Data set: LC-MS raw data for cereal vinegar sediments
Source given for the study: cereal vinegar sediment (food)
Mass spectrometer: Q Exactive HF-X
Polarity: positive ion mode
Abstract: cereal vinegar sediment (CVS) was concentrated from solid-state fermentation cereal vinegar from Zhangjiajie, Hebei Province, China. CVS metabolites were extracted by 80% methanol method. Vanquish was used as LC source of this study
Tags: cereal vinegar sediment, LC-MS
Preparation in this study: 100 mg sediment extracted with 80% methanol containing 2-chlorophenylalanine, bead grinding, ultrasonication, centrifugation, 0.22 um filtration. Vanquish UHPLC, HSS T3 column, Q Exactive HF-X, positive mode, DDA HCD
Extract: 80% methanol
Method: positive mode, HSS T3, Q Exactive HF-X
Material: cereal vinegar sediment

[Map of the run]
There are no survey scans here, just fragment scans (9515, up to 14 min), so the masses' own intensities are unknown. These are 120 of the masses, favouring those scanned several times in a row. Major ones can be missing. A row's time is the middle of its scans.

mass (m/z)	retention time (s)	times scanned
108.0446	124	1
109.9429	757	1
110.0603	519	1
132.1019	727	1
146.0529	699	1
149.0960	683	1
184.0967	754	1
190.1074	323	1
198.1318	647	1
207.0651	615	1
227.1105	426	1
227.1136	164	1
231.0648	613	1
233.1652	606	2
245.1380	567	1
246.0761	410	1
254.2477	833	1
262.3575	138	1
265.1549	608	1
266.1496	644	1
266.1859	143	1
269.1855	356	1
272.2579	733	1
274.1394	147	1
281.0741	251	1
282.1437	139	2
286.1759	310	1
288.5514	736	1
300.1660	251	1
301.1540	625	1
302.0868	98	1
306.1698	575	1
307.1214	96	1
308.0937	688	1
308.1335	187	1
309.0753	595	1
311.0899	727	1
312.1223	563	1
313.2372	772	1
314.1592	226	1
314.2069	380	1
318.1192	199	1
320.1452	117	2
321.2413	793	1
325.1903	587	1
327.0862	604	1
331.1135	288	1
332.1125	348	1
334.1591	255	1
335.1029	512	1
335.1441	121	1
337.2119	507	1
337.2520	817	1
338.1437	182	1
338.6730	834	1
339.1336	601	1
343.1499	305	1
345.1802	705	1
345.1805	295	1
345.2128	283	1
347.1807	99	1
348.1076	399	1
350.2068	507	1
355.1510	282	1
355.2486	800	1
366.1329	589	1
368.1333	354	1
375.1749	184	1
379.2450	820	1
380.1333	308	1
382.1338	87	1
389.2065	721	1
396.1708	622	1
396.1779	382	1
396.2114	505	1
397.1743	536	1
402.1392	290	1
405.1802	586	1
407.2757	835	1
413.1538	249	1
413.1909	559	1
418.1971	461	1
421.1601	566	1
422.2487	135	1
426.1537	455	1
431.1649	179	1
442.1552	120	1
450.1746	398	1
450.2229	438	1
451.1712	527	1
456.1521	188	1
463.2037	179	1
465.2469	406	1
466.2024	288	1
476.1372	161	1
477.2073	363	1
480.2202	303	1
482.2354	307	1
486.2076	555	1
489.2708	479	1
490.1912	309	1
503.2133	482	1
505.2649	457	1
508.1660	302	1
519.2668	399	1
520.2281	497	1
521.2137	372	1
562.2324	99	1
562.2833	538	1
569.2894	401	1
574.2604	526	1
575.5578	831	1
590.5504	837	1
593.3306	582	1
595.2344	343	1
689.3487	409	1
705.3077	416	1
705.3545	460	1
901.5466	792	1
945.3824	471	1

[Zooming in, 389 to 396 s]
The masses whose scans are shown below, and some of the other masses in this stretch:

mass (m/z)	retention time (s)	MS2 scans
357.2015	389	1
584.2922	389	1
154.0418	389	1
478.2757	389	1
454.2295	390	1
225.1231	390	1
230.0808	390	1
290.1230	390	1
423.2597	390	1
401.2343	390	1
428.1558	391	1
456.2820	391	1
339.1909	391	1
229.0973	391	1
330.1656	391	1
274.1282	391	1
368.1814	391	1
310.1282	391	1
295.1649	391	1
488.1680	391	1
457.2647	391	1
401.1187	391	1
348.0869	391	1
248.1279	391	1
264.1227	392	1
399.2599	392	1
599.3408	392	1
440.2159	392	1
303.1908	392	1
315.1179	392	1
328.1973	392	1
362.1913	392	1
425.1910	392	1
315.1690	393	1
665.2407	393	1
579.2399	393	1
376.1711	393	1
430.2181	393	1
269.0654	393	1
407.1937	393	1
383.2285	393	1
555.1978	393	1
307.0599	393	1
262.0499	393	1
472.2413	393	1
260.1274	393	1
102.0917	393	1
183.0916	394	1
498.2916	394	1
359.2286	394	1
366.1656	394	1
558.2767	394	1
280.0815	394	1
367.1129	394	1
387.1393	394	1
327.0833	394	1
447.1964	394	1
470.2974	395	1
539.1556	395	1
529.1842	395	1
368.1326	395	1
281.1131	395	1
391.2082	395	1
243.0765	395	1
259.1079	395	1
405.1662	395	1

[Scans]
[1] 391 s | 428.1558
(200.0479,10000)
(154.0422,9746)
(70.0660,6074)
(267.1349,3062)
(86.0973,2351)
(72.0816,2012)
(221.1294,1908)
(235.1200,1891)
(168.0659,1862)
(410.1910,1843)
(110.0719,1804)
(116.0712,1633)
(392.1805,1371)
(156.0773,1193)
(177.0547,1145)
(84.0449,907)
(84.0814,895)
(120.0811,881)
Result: Neutral losses: HCl to 392.1805. Small ions: 156.0773 C6H10N3O2+, 120.0811 C8H10N+, 116.0712 C5H10NO2+, 110.0719 C5H8N3+, 86.0973 C5H12N+, 84.0814 C5H10N+, 84.0449 C4H6NO+, 72.0816 C4H10N+, 70.0660 C4H8N+. Ranked ion formulas (unconfirmed): C20H22N5O6+ 0.41. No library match.

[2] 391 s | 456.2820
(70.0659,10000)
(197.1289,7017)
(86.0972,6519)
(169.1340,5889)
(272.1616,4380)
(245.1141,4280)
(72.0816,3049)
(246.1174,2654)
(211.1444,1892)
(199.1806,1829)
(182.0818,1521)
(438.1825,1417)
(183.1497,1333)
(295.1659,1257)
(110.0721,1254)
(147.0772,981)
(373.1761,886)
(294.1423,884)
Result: Ion formula probably C21H38N5O6+. (p = 0.72).
Peaks:
  295.1659 C15H23N2O4+
  294.1423 C9H20N5O6+
  272.1616 C12H22N3O4+
  245.1141 C10H17N2O5+
  211.1444 C11H19N2O2+
  199.1806 C11H23N2O+
  197.1289 C10H17N2O2+
  183.1497 C10H19N2O+
  182.0818 C9H12NO3+
  169.1340 C9H17N2O+
  147.0772 C5H11N2O3+
  110.0721 C5H8N3+
  86.0972 C5H12N+
  72.0816 C4H10N+
  70.0659 C4H8N+

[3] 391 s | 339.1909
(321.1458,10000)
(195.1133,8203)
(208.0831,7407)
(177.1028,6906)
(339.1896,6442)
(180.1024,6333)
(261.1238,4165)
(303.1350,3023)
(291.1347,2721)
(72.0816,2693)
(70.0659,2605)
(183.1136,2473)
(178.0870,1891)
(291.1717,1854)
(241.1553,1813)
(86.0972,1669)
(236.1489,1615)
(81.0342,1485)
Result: Ion formula probably C17H27N2O5+. This spectrum alone may not be enough to confirm it. (p = 0.58).
Peaks:
  339.1896 C17H27N2O5+ precursor
  291.1717 C16H23N2O3+ loss of CH4O2
  291.1347 C15H19N2O4+
  261.1238 C14H17N2O3+
  241.1553 C12H21N2O3+ loss of C5H6O2
  195.1133 C10H15N2O2+
  183.1136 C9H15N2O2+
  180.1024 C10H14NO2+
  178.0870 C10H12NO2+
  177.1028 C10H13N2O+
  86.0972 C5H12N+
  81.0342 C5H5O+
  72.0816 C4H10N+
  70.0659 C4H8N+

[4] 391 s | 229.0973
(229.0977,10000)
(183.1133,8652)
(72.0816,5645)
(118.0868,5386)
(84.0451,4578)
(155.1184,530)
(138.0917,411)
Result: Ion formula probably C13H13N2O2+. This ion alone may not settle the call.

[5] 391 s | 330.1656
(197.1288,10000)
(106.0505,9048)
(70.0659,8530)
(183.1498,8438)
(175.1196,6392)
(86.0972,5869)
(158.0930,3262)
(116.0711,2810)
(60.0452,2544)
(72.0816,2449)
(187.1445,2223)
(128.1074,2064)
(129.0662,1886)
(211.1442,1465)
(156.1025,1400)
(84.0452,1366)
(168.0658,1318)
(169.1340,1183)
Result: Ion formula C14H24N3O6+; adduct and structure open. A better scan would help confirm this. (p = 0.94).
Peaks:
  211.1442 C11H19N2O2+
  197.1288 C10H17N2O2+
  187.1445 C9H19N2O2+
  183.1498 C10H19N2O+
  169.1340 C9H17N2O+
  168.0658 C8H10NO3+
  158.0930 C6H12N3O2+
  156.1025 C8H14NO2+
  129.0662 C5H9N2O2+
  128.1074 C7H14NO+
  116.0711 C5H10NO2+
  106.0505 C3H8NO3+
  86.0972 C5H12N+
  84.0452 C4H6NO+
  72.0816 C4H10N+
  70.0659 C4H8N+
  60.0452 C2H6NO+

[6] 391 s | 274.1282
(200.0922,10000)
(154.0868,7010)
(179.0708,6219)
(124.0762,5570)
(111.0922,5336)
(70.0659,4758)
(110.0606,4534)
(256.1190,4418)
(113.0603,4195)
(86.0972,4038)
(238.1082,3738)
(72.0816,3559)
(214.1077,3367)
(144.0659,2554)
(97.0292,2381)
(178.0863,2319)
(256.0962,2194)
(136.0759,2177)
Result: Ion formula C12H20NO6+; adduct and structure open. (p = 1.00).
Peaks:
  256.1190 C12H18NO5+ loss of H2O
  256.0962 C12H16O6+•
  238.1082 C12H16NO4+ loss of 2 H2O
  214.1077 C10H16NO4+ loss of C2H4O2
  200.0922 C9H14NO4+ loss of C3H6O2
  179.0708 C10H11O3+
  178.0863 C10H12NO2+
  154.0868 C8H12NO2+
  144.0659 C6H10NO3+
  136.0759 C8H10NO+
  124.0762 C7H10NO+
  113.0603 C6H9O2+
  110.0606 C6H8NO+
  97.0292 C5H5O2+
  86.0972 C5H12N+
  72.0816 C4H10N+
  70.0659 C4H8N+

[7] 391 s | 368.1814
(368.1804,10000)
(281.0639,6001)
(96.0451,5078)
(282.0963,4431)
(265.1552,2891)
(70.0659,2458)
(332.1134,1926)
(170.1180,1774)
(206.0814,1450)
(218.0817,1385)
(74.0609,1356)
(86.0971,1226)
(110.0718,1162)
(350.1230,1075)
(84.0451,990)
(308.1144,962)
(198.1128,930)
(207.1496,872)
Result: Small ions: 170.1180 C9H16NO2+, 110.0718 C5H8N3+, 96.0451 C5H6NO+, 86.0971 C5H12N+, 84.0451 C4H6NO+, 74.0609 C3H8NO+, 70.0659 C4H8N+. Formula: undetermined. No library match.

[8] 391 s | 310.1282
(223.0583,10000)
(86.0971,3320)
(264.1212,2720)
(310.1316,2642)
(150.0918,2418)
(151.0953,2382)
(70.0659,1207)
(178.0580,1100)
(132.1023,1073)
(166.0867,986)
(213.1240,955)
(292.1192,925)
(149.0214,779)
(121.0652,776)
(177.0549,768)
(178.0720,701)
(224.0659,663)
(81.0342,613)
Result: Ion formula probably C15H20NO6+.

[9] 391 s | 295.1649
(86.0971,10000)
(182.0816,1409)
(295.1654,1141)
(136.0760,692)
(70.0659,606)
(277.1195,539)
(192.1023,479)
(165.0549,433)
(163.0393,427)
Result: [M+H]+ of C15H22N2O4; a weak lead is H-Leu-Tyr-OH, CC(C)CC(N)C(=O)NC(Cc1ccc(O)cc1)C(=O)O or something close to it. (p = 0.62). Likely class: Carboxylic acids and derivatives.
Peaks:
  295.1654 C15H23N2O4+ precursor
  192.1023 C11H14NO2+
  182.0816 C9H12NO3+
  165.0549 C9H9O3+
  163.0393 C9H7O3+
  136.0760 C8H10NO+
  86.0971 C5H12N+
  70.0659 C4H8N+

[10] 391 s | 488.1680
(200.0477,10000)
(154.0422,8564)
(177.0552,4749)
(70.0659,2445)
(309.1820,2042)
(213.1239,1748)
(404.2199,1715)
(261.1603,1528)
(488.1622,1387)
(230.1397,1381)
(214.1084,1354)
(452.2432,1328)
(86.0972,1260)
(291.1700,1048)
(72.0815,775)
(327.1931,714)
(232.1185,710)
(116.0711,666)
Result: Small ions: 116.0711 C5H10NO2+, 86.0972 C5H12N+, 72.0815 C4H10N+, 70.0659 C4H8N+. Formula: undetermined. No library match.

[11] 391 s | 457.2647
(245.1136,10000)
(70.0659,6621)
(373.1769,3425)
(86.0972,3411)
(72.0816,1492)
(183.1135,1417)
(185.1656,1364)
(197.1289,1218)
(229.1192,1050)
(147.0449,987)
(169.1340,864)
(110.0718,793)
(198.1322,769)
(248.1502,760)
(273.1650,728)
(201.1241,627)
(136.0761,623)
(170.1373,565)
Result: Likely formula C21H36N4O7 ([M+H]+, ion C21H37N4O7+). (p = 0.98).
Peaks:
  248.1502 C11H22NO5+
  245.1136 C10H17N2O5+
  229.1192 C10H17N2O4+
  201.1241 C9H17N2O3+
  197.1289 C10H17N2O2+
  185.1656 C10H21N2O+
  183.1135 C9H15N2O2+
  169.1340 C9H17N2O+
  147.0449 C9H7O2+
  136.0761 C8H10NO+
  110.0718 C5H8N3+
  86.0972 C5H12N+
  72.0816 C4H10N+
  70.0659 C4H8N+

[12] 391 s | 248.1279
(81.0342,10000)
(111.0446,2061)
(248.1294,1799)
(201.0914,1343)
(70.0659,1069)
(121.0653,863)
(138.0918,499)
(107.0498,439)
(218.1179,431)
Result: Ion formula C14H18NO3+; adduct and structure open. Possibly formed in the source. (p = 1.00).
Peaks:
  248.1294 C14H18NO3+ precursor
  218.1179 C13H16NO2+ loss of CH2O
  201.0914 C13H13O2+ loss of CH5NO
  138.0918 C8H12NO+
  121.0653 C8H9O+
  111.0446 C6H7O2+
  107.0498 C7H7O+
  81.0342 C5H5O+
  70.0659 C4H8N+

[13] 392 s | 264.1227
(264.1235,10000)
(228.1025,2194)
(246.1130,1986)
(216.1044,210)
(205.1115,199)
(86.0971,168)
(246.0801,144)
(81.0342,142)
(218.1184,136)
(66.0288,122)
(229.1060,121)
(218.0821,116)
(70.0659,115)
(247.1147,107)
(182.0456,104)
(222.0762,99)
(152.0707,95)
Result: Ion formula C14H18NO4+; adduct and structure open. (p = 1.00).
Peaks:
  264.1235 C14H18NO4+ precursor
  246.1130 C14H16NO3+ loss of H2O
  228.1025 C14H14NO2+ loss of 2 H2O
  222.0762 C11H12NO4+ loss of C3H6
  218.1184 C13H16NO2+ loss of CH2O2
  218.0821 C12H12NO3+ loss of C2H6O
  182.0456 C8H8NO4+ loss of C6H10
  152.0707 C8H10NO2+
  86.0971 C5H12N+
  81.0342 C5H5O+
  70.0659 C4H8N+

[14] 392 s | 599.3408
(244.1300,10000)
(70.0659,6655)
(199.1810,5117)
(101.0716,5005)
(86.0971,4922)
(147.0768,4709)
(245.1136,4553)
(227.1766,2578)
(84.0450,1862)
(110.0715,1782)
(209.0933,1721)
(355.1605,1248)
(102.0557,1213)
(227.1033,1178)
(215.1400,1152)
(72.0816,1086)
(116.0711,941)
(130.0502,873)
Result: Likely formula C27H46N6O9 ([M+H]+, ion C27H47N6O9+). (p = 0.99).
Peaks:
  245.1136 C10H17N2O5+
  244.1300 C10H18N3O4+
  227.1766 C12H23N2O2+
  227.1033 C10H15N2O4+
  215.1400 C10H19N2O3+
  209.0933 C10H13N2O3+
  199.1810 C11H23N2O+
  147.0768 C5H11N2O3+
  130.0502 C5H8NO3+
  116.0711 C5H10NO2+
  110.0715 C5H8N3+
  102.0557 C4H8NO2+
  101.0716 C4H9N2O+
  86.0971 C5H12N+
  84.0450 C4H6NO+
  72.0816 C4H10N+
  70.0659 C4H8N+

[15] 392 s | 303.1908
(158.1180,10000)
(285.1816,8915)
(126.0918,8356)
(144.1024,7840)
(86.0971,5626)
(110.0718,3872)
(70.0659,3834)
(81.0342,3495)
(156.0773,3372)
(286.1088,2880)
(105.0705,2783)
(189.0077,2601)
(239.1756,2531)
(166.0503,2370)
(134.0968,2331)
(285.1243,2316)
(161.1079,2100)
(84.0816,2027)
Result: Likely formula C14H26N2O5 ([M+H]+, ion C14H27N2O5+). (p = 0.88).
Peaks:
  285.1816 C14H25N2O4+ loss of H2O
  239.1756 C13H23N2O2+ loss of CH2O2 + H2O
  166.0503 C8H8NO3+
  161.1079 C10H13N2+
  158.1180 C8H16NO2+
  144.1024 C7H14NO2+
  134.0968 C9H12N+
  126.0918 C7H12NO+
  105.0705 C8H9+
  86.0971 C5H12N+
  84.0816 C5H10N+
  81.0342 C5H5O+
  70.0659 C4H8N+

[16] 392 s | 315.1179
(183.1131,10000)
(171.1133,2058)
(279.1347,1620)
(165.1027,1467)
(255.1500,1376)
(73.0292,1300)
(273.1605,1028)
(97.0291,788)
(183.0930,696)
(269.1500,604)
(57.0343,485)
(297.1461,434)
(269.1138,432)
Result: Likely formula C13H18N2O7 ([M+H]+, ion C13H19N2O7+). (p = 0.72).
Ranked candidates for C13H18N2O7 [M+H]+:
  2-(4-ethoxy-2-nitroanilino)oxane-3,4,5-triol, CCOc1ccc(NC2OCC(O)C(O)C2O)c([N+](=O)[O-])c1 28%
  other 72%
Peaks:
  269.1138 C12H17N2O5+ loss of CH2O2
  183.1131 C9H15N2O2+
  183.0930 C12H11N2+
  171.1133 C8H15N2O2+
  165.1027 C9H13N2O+
  97.0291 C5H5O2+
  73.0292 C3H5O2+
  57.0343 C3H5O+

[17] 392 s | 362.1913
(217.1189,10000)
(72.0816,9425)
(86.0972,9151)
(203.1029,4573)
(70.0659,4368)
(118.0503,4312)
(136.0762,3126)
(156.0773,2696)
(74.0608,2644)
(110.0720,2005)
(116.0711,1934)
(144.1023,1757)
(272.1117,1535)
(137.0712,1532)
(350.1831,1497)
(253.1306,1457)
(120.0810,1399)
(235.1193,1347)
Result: Likely formula C15H27N3O7 ([M+H]+, ion C15H28N3O7+). (p = 0.99).
Peaks:
  235.1193 C10H19O6+
  217.1189 C9H17N2O4+
  203.1029 C8H15N2O4+
  156.0773 C6H10N3O2+
  144.1023 C7H14NO2+
  137.0712 C7H9N2O+
  136.0762 C8H10NO+
  120.0810 C8H10N+
  118.0503 C4H8NO3+
  116.0711 C5H10NO2+
  110.0720 C5H8N3+
  86.0972 C5H12N+
  74.0608 C3H8NO+
  72.0816 C4H10N+
  70.0659 C4H8N+

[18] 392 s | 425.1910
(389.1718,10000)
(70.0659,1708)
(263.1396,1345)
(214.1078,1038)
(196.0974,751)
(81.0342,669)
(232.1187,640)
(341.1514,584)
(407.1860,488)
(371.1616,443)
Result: Likely formula C20H28N2O8 ([M+H]+, ion C20H29N2O8+). (p = 0.99). Likely class: Carboxylic acids and derivatives.
Ranked candidates for C20H28N2O8 [M+H]+:
  O=C(O)C(Cc1ccccc1)NC(=O)C1CCCN1CC(=O)C(O)C(O)C(O)CO (in silico) 10%
  O=C(O)C(Cc1ccccc1)NC(=O)C1CCCN1CC1(O)OC(CO)C(O)C1O (in silico) 9%
  other 81%
Peaks:
  389.1718 C20H25N2O6+ loss of 2 H2O
  371.1616 C20H23N2O5+ loss of 3 H2O
  341.1514 C19H21N2O4+
  263.1396 C14H19N2O3+
  232.1187 C10H18NO5+
  214.1078 C10H16NO4+
  196.0974 C10H14NO3+
  81.0342 C5H5O+
  70.0659 C4H8N+

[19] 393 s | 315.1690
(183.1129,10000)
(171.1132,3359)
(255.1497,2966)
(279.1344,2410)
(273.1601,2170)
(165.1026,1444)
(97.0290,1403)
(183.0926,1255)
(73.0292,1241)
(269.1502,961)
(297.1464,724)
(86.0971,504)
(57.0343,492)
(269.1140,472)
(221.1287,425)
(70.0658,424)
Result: Neutral losses: C2H2O to 273.1601, C2H4O2 to 255.1497. Small ions: 165.1026 C9H13N2O+, 97.0290 C5H5O2+, 86.0971 C5H12N+, 73.0292 C3H5O2+. Formula: undetermined. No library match.

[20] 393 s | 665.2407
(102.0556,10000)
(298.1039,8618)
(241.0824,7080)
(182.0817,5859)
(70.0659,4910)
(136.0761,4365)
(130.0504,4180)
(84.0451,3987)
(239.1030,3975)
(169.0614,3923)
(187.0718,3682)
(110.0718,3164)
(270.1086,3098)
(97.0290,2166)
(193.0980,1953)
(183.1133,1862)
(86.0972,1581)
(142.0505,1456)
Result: Small ions: 169.0614 C7H9N2O3+, 142.0505 C6H8NO3+, 136.0761 C8H10NO+, 130.0504 C5H8NO3+, 110.0718 C5H8N3+, 102.0556 C4H8NO2+, 97.0290 C5H5O2+, 86.0972 C5H12N+, 84.0451 C4H6NO+, 70.0659 C4H8N+. Formula: undetermined. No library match.

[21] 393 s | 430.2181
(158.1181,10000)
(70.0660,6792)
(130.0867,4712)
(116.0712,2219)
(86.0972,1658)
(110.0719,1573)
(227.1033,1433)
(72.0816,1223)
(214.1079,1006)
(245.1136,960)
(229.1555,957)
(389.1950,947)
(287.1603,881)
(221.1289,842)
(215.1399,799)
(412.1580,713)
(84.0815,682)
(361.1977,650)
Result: Likely formula C19H31N3O8 ([M+H]+, ion C19H32N3O8+). (p = 0.94). Likely class: Carboxylic acids and derivatives.
Peaks:
  389.1950 C17H29N2O8+ loss of C2H3N
  361.1977 C16H29N2O7+ loss of C3H3NO
  245.1136 C10H17N2O5+
  229.1555 C11H21N2O3+
  227.1033 C10H15N2O4+
  221.1289 C12H17N2O2+
  215.1399 C10H19N2O3+
  214.1079 C10H16NO4+
  158.1181 C8H16NO2+
  130.0867 C6H12NO2+
  116.0712 C5H10NO2+
  110.0719 C5H8N3+
  86.0972 C5H12N+
  84.0815 C5H10N+
  72.0816 C4H10N+
  70.0660 C4H8N+

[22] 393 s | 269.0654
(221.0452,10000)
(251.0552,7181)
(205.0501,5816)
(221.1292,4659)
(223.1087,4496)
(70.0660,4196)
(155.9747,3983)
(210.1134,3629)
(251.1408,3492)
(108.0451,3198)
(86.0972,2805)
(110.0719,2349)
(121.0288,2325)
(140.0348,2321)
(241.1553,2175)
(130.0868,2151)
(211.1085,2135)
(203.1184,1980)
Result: Neutral losses: H2O to 251.0552, CH2O2 + H2O to 205.0501. Small ions: 140.0348 C6H6NO3+, 110.0719 C5H8N3+, 108.0451 C6H6NO+. Formula: undetermined. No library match.

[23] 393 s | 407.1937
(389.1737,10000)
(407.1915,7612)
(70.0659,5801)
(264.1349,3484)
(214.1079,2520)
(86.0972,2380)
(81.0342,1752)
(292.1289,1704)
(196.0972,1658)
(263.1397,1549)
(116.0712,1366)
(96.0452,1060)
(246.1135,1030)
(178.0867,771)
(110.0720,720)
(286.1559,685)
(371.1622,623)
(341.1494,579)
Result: Small ions: 116.0712 C5H10NO2+, 110.0720 C5H8N3+, 96.0452 C5H6NO+, 86.0972 C5H12N+, 81.0342 C5H5O+, 70.0659 C4H8N+. Formula: undetermined. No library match.

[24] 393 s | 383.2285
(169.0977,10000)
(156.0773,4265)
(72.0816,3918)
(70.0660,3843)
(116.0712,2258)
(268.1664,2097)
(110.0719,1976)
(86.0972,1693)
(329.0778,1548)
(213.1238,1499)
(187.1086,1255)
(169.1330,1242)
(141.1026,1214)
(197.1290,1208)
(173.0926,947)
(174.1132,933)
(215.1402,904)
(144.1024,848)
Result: Likely formula C18H30N4O5 ([M+H]+, ion C18H31N4O5+). (p = 1.00).
Peaks:
  268.1664 C13H22N3O3+
  215.1402 C10H19N2O3+
  213.1238 C10H17N2O3+
  197.1290 C10H17N2O2+
  187.1086 C8H15N2O3+
  174.1132 C8H16NO3+
  173.0926 C7H13N2O3+
  169.0977 C8H13N2O2+
  156.0773 C6H10N3O2+
  144.1024 C7H14NO2+
  141.1026 C7H13N2O+
  116.0712 C5H10NO2+
  110.0719 C5H8N3+
  86.0972 C5H12N+
  72.0816 C4H10N+
  70.0660 C4H8N+

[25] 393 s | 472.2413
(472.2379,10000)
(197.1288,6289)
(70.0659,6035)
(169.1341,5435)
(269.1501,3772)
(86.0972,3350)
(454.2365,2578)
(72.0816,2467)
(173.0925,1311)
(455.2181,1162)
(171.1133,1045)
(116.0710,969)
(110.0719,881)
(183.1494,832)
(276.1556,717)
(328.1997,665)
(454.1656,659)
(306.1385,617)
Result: Neutral losses: NH3 to 455.2181. Small ions: 173.0925 C7H13N2O3+, 171.1133 C8H15N2O2+, 169.1341 C9H17N2O+, 116.0710 C5H10NO2+, 110.0719 C5H8N3+, 86.0972 C5H12N+, 72.0816 C4H10N+, 70.0659 C4H8N+. Formula: undetermined. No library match.

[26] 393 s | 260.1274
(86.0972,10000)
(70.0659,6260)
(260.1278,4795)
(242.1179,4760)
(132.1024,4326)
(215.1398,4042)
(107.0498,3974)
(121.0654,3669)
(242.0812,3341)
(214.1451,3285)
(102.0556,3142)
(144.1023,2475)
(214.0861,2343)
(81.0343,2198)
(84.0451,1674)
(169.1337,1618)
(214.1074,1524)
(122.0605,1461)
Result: Ion formula C15H18NO3+; adduct and structure open. (p = 0.97).
Peaks:
  260.1278 C15H18NO3+ precursor
  242.1179 C15H16NO2+ loss of H2O
  144.1023 C7H14NO2+
  122.0605 C7H8NO+
  121.0654 C8H9O+
  107.0498 C7H7O+
  102.0556 C4H8NO2+
  86.0972 C5H12N+
  84.0451 C4H6NO+
  81.0343 C5H5O+
  70.0659 C4H8N+

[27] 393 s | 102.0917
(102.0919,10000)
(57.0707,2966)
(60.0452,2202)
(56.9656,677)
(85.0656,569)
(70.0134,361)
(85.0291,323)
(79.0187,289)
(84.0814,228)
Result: Ion formula C5H12NO+; adduct and structure open. (p = 1.00).
Peaks:
  102.0919 C5H12NO+ precursor
  85.0656 C5H9O+ loss of NH3
  84.0814 C5H10N+ loss of H2O
  60.0452 C2H6NO+ loss of C3H6
  57.0707 C4H9+ loss of CH3NO

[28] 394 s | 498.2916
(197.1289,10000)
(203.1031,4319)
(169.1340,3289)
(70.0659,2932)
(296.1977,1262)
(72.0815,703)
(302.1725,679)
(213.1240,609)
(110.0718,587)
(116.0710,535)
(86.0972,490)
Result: Likely formula C23H39N5O7 ([M+H]+, ion C23H40N5O7+). (p = 0.99). Likely class: Polypeptides.
Peaks:
  302.1725 C13H24N3O5+
  296.1977 C15H26N3O3+
  213.1240 C10H17N2O3+
  203.1031 C8H15N2O4+
  197.1289 C10H17N2O2+
  169.1340 C9H17N2O+
  116.0710 C5H10NO2+
  110.0718 C5H8N3+
  86.0972 C5H12N+
  72.0815 C4H10N+
  70.0659 C4H8N+

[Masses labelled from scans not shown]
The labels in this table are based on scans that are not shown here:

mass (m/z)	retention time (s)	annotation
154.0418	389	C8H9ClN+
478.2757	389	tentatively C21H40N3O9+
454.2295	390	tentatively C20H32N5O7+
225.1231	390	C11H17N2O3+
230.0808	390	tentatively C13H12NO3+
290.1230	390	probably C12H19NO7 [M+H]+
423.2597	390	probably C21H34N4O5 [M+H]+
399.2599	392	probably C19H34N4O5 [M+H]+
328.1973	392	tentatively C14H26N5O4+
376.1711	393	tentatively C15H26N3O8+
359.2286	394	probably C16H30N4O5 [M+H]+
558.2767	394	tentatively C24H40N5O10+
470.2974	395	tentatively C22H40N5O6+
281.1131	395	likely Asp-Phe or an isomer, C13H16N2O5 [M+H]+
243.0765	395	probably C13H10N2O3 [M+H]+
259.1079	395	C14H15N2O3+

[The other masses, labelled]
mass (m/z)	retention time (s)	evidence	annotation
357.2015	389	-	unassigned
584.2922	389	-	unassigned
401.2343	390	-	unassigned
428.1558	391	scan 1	unassigned
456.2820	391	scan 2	tentatively C21H38N5O6+
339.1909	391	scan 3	tentatively C17H27N2O5+
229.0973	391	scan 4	tentatively C13H13N2O2+
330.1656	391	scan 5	probably C14H24N3O6+
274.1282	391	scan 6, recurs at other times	C12H20NO6+ (perhaps background, or a peak's tail)
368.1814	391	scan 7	unassigned
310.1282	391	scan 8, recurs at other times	tentatively C15H20NO6+ (perhaps background, or a peak's tail)
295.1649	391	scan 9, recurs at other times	tentatively H-Leu-Tyr-OH or an isomer, C15H22N2O4 [M+H]+ (perhaps background, or a peak's tail)
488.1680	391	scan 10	unassigned
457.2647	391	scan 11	probably C21H36N4O7 [M+H]+
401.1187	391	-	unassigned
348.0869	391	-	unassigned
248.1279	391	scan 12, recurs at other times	C14H18NO3+ (perhaps background, or a peak's tail)
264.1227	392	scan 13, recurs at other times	C14H18NO4+ (perhaps background, or a peak's tail)
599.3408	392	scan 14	probably C27H46N6O9 [M+H]+
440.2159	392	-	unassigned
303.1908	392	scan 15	probably C14H26N2O5 [M+H]+
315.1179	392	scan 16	probably C13H18N2O7 [M+H]+
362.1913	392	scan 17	probably C15H27N3O7 [M+H]+
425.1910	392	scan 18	probably C20H28N2O8 [M+H]+
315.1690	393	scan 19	unassigned
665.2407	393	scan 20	unassigned
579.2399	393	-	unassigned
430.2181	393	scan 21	probably C19H31N3O8 [M+H]+
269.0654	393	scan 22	unassigned
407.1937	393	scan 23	unassigned
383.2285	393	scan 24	probably C18H30N4O5 [M+H]+
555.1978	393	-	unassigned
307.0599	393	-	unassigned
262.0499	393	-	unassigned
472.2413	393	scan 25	unassigned
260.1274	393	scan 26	C15H18NO3+
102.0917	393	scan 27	C5H12NO+
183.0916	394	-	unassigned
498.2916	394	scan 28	probably C23H39N5O7 [M+H]+
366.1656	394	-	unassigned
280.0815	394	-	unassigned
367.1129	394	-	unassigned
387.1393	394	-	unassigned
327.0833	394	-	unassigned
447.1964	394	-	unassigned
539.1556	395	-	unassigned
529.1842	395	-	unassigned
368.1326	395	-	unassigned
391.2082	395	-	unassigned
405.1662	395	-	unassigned